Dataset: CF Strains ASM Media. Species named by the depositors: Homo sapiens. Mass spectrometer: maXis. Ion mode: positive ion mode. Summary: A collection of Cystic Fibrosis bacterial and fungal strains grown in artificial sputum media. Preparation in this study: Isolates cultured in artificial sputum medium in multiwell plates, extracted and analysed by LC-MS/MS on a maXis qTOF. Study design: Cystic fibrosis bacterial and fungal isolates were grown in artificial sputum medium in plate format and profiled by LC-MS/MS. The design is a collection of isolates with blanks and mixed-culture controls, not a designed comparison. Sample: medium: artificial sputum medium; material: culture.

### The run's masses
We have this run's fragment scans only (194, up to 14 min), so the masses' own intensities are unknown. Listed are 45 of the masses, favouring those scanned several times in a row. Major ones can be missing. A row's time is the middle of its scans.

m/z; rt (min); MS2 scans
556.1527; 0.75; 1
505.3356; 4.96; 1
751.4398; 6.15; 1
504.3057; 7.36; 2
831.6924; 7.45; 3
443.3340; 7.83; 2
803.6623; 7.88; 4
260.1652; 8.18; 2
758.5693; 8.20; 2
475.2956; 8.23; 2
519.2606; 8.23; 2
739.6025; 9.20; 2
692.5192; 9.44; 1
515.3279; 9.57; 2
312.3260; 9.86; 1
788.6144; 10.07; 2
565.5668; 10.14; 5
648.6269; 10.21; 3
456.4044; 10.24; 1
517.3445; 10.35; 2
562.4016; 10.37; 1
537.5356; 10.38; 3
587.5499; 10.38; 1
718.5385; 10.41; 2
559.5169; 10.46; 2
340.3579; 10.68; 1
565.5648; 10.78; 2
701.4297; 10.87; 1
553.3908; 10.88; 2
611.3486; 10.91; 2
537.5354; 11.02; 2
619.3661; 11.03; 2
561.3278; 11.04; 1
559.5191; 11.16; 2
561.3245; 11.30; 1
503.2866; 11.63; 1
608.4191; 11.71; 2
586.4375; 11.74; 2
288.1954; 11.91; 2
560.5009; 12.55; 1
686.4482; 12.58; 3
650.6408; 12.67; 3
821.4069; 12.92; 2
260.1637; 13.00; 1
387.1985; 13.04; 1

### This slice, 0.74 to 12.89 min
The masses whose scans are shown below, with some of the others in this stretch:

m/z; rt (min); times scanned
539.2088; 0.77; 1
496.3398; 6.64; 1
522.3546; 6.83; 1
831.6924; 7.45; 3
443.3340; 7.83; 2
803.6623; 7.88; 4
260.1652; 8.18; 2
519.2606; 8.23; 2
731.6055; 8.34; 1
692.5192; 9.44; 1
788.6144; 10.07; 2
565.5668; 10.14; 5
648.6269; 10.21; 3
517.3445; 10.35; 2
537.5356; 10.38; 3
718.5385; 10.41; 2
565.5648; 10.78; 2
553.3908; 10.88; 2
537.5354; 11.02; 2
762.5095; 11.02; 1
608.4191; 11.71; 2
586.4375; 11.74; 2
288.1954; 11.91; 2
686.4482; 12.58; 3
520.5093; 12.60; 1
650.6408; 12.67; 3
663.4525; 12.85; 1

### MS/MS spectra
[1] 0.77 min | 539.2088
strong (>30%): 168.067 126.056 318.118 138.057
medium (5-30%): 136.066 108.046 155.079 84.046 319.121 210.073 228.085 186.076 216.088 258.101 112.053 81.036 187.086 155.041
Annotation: C21H35N2O14+; most likely C21H34N2O14 as [M+H]+. No structure assigned. Class: Organooxygen compounds.
Candidates for C21H34N2O14 [M+H]+, with the chance of each: (DAG)(NAM)-None, CC(=O)NC1C(OC2C(CO)OC(O)C(NC(C)=O)C2OC(C)C(=O)O)OC(COC(C)=O)C(O)C1O: 0.12 | CC(=O)NC1C(O)OC(CO)C(OC2OC(COC(C)=O)C(O)C(OC(C)C(=O)O)C2NC(C)=O)C1O (in silico): 0.08 | (NAG)(DAM)-None, CC(=O)NC1C(OC2C(COC(C)=O)OC(O)C(NC(C)=O)C2OC(C)C(=O)O)OC(CO)C(O)C1O: 0.05 | not listed: 0.75
Annotated peaks: 84.046 C4H6NO+ | 126.056 C6H8NO2+ | 186.076 C8H12NO4+ | 187.086 C11H11N2O+ | 216.088 C9H14NO5+ | 228.085 C10H14NO5+ | 318.118 C13H20NO8+

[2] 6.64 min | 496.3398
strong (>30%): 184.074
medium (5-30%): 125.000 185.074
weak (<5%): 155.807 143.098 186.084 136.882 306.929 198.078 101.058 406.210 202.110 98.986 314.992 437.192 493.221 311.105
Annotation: Composition C24H51NO7P+; not identified further. Class: Glycerophospholipids.
Annotated peaks: 125.000 C2H6O4P+ | 184.074 C5H15NO4P+

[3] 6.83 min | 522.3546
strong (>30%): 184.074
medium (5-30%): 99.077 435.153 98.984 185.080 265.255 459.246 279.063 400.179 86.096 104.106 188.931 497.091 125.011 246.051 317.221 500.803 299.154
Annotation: Composition C26H53NO7P+; not identified further. Class: Glycerophospholipids.
Annotated peaks: 86.096 C5H12N+ | 98.984 H4O4P+ | 104.106 C5H14NO+ | 246.051 C9H13NO5P+ | 265.255 C18H33O+

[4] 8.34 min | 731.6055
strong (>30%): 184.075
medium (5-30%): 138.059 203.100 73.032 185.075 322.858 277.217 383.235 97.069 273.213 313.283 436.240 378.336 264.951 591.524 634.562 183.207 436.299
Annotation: Lipid: SM 36:1;O2 (C41H83N2O6P, [M+H]+). Sum composition; the individual chains are not resolved.
Annotated peaks: 277.217 C18H29O2+ | 313.283 C18H37N2O2+ | 378.336 C24H44NO2+

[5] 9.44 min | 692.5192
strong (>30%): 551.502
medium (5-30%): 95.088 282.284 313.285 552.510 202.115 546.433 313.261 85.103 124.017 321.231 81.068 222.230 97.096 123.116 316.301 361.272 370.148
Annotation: Lipid: PE 32:0 (C37H74NO8P, [M+H]+).
Annotated peaks: 85.103 C6H13+ | 123.116 C9H15+ | 316.301 C22H38N+ | 361.272 C23H37O3+ | 551.502 C35H67O4+

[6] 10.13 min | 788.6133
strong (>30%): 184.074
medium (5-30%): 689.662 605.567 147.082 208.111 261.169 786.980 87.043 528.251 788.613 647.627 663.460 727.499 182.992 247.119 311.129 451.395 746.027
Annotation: Level 3: PC 36:1 | C44H86NO8P | [M+H]+.
Annotated peaks: 87.043 C4H7O2+ | 147.082 C10H11O+ | 261.169 C13H25O5+ | 788.613 C44H87NO8P+ precursor

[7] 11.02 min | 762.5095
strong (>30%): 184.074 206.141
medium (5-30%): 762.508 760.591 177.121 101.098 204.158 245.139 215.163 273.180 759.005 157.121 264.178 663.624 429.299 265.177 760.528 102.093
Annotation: Formula only (level 4): ion C43H73NO8P+; adduct uncertain.
Annotated peaks: 204.158 C10H22NO3+ | 215.163 C12H23O3+ | 245.139 C12H21O5+ | 762.508 C43H73NO8P+ precursor

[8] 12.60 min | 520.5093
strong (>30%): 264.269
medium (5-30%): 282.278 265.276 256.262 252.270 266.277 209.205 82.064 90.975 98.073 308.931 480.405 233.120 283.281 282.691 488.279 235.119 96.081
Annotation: Lipid: Cer 18:1;O2/16:0 (C34H67NO3, [M+H-H2O]+).
Annotated peaks: 82.064 C5H8N+ | 96.081 C6H10N+ | 252.270 C17H34N+ | 256.262 C16H34NO+ | 264.269 C18H34N+ | 282.278 C18H36NO+

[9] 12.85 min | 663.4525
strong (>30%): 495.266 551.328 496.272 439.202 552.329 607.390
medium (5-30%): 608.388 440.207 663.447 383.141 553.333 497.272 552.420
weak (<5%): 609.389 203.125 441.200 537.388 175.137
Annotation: Putatively Tris(2,4-di-tert-butylphenyl)phosphate (C42H63O4P, [M+H]+): CC(C)(C)c1ccc(OP(=O)(Oc2ccc(C(C)(C)C)cc2C(C)(C)C)Oc2ccc(C(C)(C)C)cc2C(C)(C)C)c(C(C)(C)C)c1. Belongs to Organic phosphoric acids and derivatives.
Annotated peaks: 383.141 C22H24O4P+ | 439.202 C26H32O4P+ | 495.266 C30H40O4P+ | 551.328 C34H48O4P+ | 607.390 C38H56O4P+ loss of C4H8 | 663.447 C42H64O4P+ precursor

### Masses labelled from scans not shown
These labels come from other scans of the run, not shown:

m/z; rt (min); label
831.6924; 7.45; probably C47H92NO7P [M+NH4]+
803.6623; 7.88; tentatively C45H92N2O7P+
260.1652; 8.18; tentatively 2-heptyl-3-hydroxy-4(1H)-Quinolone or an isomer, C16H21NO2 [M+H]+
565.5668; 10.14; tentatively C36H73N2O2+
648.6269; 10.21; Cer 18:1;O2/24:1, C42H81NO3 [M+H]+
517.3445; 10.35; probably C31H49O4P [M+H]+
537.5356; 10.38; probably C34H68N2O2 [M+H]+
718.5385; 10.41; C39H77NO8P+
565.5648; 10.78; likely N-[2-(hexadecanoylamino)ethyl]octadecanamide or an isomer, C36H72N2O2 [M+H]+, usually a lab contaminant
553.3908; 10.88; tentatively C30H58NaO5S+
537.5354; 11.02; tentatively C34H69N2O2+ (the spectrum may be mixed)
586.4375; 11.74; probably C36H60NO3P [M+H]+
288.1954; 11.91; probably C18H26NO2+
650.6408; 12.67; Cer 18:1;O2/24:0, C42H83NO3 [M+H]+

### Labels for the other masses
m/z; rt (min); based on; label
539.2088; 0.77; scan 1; probably C21H34N2O14 [M+H]+
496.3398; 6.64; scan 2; C24H51NO7P+
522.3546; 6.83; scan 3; C26H53NO7P+
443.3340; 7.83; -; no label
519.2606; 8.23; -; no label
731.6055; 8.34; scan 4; SM 36:1;O2, C41H83N2O6P [M+H]+
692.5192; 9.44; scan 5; PE 32:0, C37H74NO8P [M+H]+
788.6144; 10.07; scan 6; PC 36:1, C44H86NO8P [M+H]+
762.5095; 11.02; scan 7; C43H73NO8P+
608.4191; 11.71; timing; probably [M+Na]+ of the molecule that gives 586.4375 (C36H60NO3P)
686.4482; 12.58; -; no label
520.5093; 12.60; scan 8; Cer 18:1;O2/16:0, C34H67NO3 [M+H-H2O]+
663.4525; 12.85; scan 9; putatively Tris(2,4-di-tert-butylphenyl)phosphate, C42H63O4P [M+H]+, usually a lab contaminant

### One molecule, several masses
- At 11.74 min, 2 masses probably come from one molecule, C36H60NO3P: 586.4375 [M+H]+ and 608.4191 [M+Na]+.